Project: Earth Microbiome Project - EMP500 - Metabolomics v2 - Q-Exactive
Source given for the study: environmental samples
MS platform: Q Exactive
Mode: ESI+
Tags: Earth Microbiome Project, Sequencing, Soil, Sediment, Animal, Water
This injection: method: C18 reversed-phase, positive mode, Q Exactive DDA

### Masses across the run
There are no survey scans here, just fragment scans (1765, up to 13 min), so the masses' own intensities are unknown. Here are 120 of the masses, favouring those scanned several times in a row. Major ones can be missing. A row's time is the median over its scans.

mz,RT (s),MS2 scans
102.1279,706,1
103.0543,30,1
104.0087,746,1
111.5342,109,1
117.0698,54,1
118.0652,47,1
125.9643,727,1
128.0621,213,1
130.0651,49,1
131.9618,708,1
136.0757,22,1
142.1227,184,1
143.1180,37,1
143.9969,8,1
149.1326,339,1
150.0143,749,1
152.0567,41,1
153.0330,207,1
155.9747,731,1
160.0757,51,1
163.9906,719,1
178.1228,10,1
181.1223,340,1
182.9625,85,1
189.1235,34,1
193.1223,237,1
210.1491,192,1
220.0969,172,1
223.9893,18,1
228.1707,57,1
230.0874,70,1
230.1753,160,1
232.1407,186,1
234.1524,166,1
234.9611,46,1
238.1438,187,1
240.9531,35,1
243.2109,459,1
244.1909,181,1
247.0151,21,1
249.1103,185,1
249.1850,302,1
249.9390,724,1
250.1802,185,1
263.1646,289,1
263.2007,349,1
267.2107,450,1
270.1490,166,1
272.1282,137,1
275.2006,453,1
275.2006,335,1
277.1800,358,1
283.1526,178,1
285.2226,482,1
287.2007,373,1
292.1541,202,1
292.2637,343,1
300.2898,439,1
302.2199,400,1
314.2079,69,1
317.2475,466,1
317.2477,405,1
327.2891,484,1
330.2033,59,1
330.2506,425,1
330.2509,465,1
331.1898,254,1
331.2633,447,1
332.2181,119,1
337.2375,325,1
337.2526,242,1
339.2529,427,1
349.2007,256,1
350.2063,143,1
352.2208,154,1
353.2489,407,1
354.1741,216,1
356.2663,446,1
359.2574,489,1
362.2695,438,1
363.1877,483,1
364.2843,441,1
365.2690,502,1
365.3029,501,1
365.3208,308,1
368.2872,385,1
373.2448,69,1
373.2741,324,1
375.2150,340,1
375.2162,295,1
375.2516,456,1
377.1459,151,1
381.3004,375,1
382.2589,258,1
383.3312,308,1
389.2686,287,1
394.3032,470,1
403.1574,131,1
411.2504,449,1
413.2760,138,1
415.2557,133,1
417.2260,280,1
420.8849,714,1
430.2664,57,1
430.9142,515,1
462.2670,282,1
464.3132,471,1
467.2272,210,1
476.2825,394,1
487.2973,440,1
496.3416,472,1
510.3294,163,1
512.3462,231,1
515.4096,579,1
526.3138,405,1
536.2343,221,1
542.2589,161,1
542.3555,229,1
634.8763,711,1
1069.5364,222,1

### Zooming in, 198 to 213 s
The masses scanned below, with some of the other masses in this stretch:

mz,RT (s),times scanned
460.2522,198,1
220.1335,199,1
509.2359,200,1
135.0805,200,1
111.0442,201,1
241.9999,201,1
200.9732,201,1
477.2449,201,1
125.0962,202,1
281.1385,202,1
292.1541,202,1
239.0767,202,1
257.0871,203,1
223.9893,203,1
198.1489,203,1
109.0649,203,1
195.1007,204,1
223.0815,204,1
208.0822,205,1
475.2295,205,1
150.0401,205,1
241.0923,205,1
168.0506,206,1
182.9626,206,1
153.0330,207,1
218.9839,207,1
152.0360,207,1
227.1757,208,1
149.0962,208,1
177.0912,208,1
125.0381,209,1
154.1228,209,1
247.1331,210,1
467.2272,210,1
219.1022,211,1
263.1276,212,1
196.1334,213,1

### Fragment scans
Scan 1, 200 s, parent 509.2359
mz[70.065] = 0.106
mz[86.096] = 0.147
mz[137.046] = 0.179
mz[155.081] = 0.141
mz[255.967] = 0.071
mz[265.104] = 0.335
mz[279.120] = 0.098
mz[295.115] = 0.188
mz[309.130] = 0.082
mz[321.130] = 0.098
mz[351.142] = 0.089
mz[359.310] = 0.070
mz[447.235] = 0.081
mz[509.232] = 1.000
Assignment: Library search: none. No confident formula. Fragments with one fitting formula: 155.081 C7H11N2O2+, 137.046 C5H5N4O+, 86.096 C5H12N+, 70.065 C4H8N+. Commonly read as 86.096 (leucine or isoleucine immonium), 70.065 (proline immonium), though other structures fit.

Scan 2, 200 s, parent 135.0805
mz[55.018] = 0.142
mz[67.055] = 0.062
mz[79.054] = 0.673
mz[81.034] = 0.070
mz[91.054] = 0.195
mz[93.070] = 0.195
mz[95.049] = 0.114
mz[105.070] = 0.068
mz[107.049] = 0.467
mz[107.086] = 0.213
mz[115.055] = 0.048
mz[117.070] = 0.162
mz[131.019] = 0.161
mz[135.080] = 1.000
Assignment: The ion is C9H11O+. Confidence 1.00.
Peaks:
  135.080 = precursor
  117.070 = C9H9+
  107.086 = C8H11+
  107.049 = C7H7O+
  105.070 = C8H9+
  95.049 = C6H7O+
  93.070 = C7H9+
  91.054 = C7H7+
  81.034 = C5H5O+
  79.054 = C6H7+
  67.055 = C5H7+
  55.018 = C3H3O+

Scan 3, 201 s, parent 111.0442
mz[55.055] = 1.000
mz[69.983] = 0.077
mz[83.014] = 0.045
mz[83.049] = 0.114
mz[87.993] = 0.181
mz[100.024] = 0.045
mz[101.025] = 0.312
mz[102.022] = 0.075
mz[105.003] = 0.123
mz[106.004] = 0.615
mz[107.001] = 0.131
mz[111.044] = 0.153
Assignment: The ion is C6H7O2+. Some main peaks are unassigned, so the spectrum may be mixed.

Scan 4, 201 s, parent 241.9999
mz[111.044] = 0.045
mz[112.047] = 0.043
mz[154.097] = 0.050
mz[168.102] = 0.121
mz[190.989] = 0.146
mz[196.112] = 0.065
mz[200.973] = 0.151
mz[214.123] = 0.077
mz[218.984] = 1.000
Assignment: Likely inorganic or metal-containing ion. Confidence 0.80.

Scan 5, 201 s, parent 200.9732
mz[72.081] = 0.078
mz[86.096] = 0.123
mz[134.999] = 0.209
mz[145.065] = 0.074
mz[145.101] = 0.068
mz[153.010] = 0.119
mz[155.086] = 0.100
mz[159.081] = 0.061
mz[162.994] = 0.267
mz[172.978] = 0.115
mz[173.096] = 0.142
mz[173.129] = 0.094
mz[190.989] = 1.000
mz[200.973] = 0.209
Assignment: Reads as calcium adduct ion (CaC8H3NO3+). A better scan would help confirm this. Confidence 0.91.

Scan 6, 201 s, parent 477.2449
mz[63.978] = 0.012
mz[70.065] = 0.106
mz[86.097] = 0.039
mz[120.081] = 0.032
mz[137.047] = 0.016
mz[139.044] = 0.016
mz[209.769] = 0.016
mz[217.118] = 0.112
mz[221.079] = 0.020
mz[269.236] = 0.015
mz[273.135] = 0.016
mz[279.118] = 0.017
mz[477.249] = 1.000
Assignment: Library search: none. No confident formula. Fragments with one fitting formula: 120.081 C8H10N+, 86.097 C5H12N+, 70.065 C4H8N+. Commonly read as 120.081 (phenylalanine immonium), 86.097 (leucine or isoleucine immonium), 70.065 (proline immonium), though other structures fit.

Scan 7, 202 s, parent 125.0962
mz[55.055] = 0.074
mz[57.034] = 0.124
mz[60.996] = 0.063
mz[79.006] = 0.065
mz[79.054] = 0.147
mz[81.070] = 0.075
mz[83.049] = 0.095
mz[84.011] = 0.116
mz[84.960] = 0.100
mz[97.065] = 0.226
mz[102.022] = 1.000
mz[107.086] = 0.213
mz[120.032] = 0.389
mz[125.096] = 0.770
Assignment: The ion is C8H13O+.

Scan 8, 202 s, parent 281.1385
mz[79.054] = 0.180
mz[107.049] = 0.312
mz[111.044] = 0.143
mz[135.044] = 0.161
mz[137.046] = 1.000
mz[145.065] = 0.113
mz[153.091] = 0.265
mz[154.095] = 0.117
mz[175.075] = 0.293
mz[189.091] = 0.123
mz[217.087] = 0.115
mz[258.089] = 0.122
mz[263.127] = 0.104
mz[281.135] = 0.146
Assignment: Ion C15H21O5+, likely [M+H]+ of C15H20O5; structure open. Confidence 0.82.
Peaks:
  281.135 = precursor
  263.127 = C15H19O4+
  217.087 = C13H13O3+
  189.091 = C12H13O2+
  175.075 = C11H11O2+
  153.091 = C9H13O2+
  145.065 = C10H9O+
  135.044 = C8H7O2+
  111.044 = C6H7O2+
  107.049 = C7H7O+
  79.054 = C6H7+

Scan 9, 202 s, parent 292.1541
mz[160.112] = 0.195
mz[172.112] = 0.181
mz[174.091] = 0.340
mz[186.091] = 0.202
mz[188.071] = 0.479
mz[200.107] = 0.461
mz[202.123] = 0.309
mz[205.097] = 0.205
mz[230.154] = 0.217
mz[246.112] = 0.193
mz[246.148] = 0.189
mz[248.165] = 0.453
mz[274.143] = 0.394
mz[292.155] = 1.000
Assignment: The ion is C16H22NO4+. Confidence 1.00.
Peaks:
  292.155 = precursor
  274.143 = C16H20NO3+
  248.165 = C15H22NO2+
  246.148 = C15H20NO2+
  246.112 = C14H16NO3+
  230.154 = C15H20NO+
  202.123 = C13H16NO+
  200.107 = C13H14NO+
  188.071 = C11H10NO2+
  186.091 = C12H12NO+
  174.091 = C11H12NO+
  172.112 = C12H14N+
  160.112 = C11H14N+

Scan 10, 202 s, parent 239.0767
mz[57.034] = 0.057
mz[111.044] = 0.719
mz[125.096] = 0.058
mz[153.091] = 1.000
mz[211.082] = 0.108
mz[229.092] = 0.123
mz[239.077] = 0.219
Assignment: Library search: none. Candidate ion formulas, none certain: C9H19O3S2+, score 0.15. Mass differences fit CO to 211.082. Fragments with one fitting formula: 57.034 C3H5O+.

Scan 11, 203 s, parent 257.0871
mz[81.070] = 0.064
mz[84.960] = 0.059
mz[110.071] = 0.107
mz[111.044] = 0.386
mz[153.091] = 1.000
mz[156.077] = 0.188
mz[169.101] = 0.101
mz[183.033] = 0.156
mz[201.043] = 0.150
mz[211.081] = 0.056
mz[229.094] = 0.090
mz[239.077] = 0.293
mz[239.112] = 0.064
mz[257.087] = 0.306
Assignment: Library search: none. No confident formula. Mass differences fit H2O to 239.077. Fragments with one fitting formula: 156.077 C6H10N3O2+, 110.071 C5H8N3+.

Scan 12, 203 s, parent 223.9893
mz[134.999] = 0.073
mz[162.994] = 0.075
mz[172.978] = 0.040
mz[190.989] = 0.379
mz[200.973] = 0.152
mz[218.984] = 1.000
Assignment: Likely metal adduct ion. Confidence 0.58.

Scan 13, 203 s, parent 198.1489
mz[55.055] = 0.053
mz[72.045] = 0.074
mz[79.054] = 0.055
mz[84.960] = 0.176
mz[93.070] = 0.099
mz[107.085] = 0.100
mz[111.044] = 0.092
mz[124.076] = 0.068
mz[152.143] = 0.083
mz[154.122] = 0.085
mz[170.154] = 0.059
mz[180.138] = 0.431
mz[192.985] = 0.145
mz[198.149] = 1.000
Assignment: The ion is C11H20NO2+. Confidence 0.94.
Peaks:
  198.149 = precursor
  180.138 = C11H18NO+
  170.154 = C10H20NO+
  154.122 = C9H16NO+
  152.143 = C10H18N+
  124.076 = C7H10NO+
  111.044 = C6H7O2+
  107.085 = C8H11+
  93.070 = C7H9+
  79.054 = C6H7+
  72.045 = C3H6NO+
  55.055 = C4H7+

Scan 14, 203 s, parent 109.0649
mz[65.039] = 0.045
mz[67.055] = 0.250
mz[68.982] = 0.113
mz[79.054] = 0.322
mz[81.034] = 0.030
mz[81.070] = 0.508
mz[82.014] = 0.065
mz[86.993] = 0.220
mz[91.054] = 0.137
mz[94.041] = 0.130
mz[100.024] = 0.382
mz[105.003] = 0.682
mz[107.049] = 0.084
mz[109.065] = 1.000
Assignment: Ion C7H9O+, likely [M+H]+ of C7H8O; structure open.

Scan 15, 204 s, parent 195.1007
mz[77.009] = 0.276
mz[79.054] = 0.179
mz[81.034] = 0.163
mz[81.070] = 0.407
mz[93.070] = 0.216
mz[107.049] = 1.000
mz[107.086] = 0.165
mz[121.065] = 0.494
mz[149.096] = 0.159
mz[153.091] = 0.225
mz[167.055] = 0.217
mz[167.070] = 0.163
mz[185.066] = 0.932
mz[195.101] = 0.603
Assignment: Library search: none. No confident formula. Mass differences fit C2H4 to 167.070, CH2O2 to 149.096. Fragments with one fitting formula: 153.091 C9H13O2+, 149.096 C10H13O+, 121.065 C8H9O+, 107.086 C8H11+, 107.049 C7H7O+, 93.070 C7H9+, 81.070 C6H9+, 81.034 C5H5O+, 79.054 C6H7+.

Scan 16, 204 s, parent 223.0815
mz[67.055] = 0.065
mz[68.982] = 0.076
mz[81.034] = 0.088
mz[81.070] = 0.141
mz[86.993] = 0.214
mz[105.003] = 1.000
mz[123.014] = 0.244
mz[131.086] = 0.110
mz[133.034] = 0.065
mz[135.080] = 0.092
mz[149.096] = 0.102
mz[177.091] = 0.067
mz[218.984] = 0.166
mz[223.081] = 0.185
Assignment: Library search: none. No confident formula.

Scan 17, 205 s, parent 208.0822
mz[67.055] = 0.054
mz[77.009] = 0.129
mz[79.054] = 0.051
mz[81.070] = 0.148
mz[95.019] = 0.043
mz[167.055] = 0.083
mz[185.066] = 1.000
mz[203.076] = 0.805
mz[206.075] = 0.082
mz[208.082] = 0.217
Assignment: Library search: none. No confident formula.

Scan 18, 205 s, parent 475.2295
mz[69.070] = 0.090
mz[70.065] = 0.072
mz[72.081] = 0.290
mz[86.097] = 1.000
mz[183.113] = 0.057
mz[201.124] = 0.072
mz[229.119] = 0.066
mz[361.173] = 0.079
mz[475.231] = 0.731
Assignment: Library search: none. No confident formula. Fragments with one fitting formula: 86.097 C5H12N+, 72.081 C4H10N+, 70.065 C4H8N+, 69.070 C5H9+. Commonly read as 86.097 (leucine or isoleucine immonium), though other structures fit.

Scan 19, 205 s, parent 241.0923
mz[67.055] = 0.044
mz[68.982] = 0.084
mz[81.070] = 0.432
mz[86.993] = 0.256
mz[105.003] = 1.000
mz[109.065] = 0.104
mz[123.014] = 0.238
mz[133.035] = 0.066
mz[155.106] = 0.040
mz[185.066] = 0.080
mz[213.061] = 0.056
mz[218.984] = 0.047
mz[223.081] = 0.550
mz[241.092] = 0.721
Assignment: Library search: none. No confident formula. Mass differences fit H2O to 223.081.

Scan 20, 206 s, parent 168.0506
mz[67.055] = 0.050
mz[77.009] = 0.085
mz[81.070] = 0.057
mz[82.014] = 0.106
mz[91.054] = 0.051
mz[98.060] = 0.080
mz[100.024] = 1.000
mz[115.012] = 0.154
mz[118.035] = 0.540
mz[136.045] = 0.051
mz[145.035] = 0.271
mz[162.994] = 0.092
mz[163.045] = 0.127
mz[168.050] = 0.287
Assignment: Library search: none. No confident formula. Fragments with one fitting formula: 98.060 C5H8NO+.

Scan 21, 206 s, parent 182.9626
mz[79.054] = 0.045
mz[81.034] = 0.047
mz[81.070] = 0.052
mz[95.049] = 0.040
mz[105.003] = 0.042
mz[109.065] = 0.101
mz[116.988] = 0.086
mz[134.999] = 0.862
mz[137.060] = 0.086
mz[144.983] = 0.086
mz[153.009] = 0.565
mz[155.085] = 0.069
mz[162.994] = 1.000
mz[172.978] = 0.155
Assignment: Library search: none. No confident formula.

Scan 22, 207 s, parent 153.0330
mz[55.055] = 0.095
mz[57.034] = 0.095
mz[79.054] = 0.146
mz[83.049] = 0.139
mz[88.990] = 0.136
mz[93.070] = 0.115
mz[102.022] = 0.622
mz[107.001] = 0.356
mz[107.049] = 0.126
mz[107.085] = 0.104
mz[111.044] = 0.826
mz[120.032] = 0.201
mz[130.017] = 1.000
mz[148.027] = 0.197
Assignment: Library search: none. No confident formula. Fragments with one fitting formula: 79.054 C6H7+, 57.034 C3H5O+, 55.055 C4H7+.

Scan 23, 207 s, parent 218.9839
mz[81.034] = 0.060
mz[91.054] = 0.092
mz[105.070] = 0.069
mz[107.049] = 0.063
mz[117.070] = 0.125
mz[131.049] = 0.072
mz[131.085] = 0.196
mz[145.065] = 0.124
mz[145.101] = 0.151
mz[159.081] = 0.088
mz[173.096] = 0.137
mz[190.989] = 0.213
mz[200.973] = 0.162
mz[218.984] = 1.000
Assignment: Tentative composition C7H4N2NaO3S+. The call may need more than this one scan.

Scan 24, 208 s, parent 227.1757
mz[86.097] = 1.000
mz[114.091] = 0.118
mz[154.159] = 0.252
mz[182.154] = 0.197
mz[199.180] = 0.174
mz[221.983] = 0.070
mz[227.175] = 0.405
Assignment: The ion is C12H23N2O2+. Confidence 1.00. Class: Carboxylic acids and derivatives.
Peaks:
  227.175 = precursor
  199.180 = C11H23N2O+
  182.154 = C11H20NO+
  154.159 = C10H20N+
  114.091 = C6H12NO+
  86.097 = C5H12N+

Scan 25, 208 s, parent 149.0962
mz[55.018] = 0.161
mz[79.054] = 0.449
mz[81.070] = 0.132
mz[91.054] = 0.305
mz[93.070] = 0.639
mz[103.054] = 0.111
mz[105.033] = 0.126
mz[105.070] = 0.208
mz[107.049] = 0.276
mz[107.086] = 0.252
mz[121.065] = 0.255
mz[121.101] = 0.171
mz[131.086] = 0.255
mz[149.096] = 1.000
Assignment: The ion is C10H13O+. Confidence 1.00.
Peaks:
  149.096 = precursor
  121.101 = C9H13+
  121.065 = C8H9O+
  107.086 = C8H11+
  107.049 = C7H7O+
  105.070 = C8H9+
  105.033 = C7H5O+
  103.054 = C8H7+
  93.070 = C7H9+
  91.054 = C7H7+
  81.070 = C6H9+
  79.054 = C6H7+
  55.018 = C3H3O+

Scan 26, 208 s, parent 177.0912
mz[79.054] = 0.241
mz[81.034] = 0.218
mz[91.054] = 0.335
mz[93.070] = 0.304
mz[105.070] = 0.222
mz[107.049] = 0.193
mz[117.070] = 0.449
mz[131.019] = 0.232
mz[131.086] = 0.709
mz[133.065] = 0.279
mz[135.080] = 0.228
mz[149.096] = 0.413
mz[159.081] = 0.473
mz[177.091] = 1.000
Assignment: The ion is C11H13O2+. Confidence 1.00.
Peaks:
  177.091 = precursor
  159.081 = C11H11O+
  149.096 = C10H13O+
  135.080 = C9H11O+
  133.065 = C9H9O+
  117.070 = C9H9+
  107.049 = C7H7O+
  105.070 = C8H9+
  93.070 = C7H9+
  91.054 = C7H7+
  81.034 = C5H5O+
  79.054 = C6H7+

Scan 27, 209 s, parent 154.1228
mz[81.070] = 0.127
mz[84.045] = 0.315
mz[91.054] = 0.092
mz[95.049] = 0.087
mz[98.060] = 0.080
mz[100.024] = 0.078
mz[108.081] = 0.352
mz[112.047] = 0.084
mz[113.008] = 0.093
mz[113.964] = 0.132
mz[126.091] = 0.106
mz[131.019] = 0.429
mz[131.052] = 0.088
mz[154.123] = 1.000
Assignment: Tentative composition C9H16NO+.

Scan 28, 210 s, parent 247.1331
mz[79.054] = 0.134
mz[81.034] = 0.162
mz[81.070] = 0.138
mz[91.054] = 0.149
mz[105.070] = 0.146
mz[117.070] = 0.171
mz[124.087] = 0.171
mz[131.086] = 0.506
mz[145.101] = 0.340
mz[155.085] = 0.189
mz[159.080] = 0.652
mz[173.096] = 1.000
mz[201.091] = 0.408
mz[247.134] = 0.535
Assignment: The ion is best explained as C15H19O3+.
Peaks:
  247.134 = precursor
  201.091 = C13H13O2+
  173.096 = C12H13O+
  159.080 = C11H11O+
  155.085 = C12H11+
  145.101 = C11H13+
  117.070 = C9H9+
  105.070 = C8H9+
  91.054 = C7H7+
  81.070 = C6H9+
  81.034 = C5H5O+
  79.054 = C6H7+

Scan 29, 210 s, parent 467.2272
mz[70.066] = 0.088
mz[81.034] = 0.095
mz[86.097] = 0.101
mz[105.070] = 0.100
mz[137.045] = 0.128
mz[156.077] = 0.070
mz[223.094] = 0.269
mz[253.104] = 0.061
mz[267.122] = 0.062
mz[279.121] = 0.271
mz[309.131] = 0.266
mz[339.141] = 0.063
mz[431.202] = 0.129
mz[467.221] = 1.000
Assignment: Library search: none. No confident formula. Fragments with one fitting formula: 156.077 C6H10N3O2+, 137.045 C5H5N4O+, 105.070 C8H9+, 86.097 C5H12N+, 81.034 C5H5O+, 70.066 C4H8N+. Commonly read as 86.097 (leucine or isoleucine immonium), 70.066 (proline immonium), though other structures fit.

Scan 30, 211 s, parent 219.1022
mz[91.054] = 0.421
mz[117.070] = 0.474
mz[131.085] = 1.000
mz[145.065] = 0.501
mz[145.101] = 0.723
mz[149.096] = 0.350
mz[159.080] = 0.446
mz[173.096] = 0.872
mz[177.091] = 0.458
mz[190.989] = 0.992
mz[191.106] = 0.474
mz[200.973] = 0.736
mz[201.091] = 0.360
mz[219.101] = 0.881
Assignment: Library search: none. No confident formula. Mass differences fit CO to 191.106, C2H2O to 177.091, CH2O2 to 173.096, C2H2O3 to 145.101. Fragments with one fitting formula: 149.096 C10H13O+, 145.101 C11H13+, 117.070 C9H9+, 91.054 C7H7+. Commonly read as 91.054 (benzyl or tropylium), though other structures fit.

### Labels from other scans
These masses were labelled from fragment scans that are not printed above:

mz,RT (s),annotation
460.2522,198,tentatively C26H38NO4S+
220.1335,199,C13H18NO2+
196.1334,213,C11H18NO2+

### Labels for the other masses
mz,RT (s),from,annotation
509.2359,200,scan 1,unknown
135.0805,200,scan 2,C9H11O+
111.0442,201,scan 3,probably C6H7O2+ (the spectrum may be mixed)
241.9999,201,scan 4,probably an inorganic or metal-containing ion
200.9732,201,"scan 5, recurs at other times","probably a calcium adduct ion (perhaps background, or a peak's tail)"
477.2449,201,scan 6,unknown
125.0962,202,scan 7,probably C8H13O+
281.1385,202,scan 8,probably C15H20O5 [M+H]+
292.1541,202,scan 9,C16H22NO4+
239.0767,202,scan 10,unknown
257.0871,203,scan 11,unknown
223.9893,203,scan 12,probably a metal adduct ion
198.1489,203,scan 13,C11H20NO2+
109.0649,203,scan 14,probably C7H8O [M+H]+
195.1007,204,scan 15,unknown
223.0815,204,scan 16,unknown
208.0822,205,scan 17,unknown
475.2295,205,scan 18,unknown
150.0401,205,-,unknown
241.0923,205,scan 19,unknown
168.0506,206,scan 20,unknown
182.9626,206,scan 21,unknown
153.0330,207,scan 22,unknown
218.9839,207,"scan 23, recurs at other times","tentatively C7H4N2NaO3S+ (perhaps background, or a peak's tail)"
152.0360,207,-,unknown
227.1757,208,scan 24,C12H23N2O2+
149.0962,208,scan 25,C10H13O+
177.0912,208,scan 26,C11H13O2+
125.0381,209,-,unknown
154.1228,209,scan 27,tentatively C9H16NO+
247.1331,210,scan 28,C15H19O3+
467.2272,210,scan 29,unknown
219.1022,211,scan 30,unknown
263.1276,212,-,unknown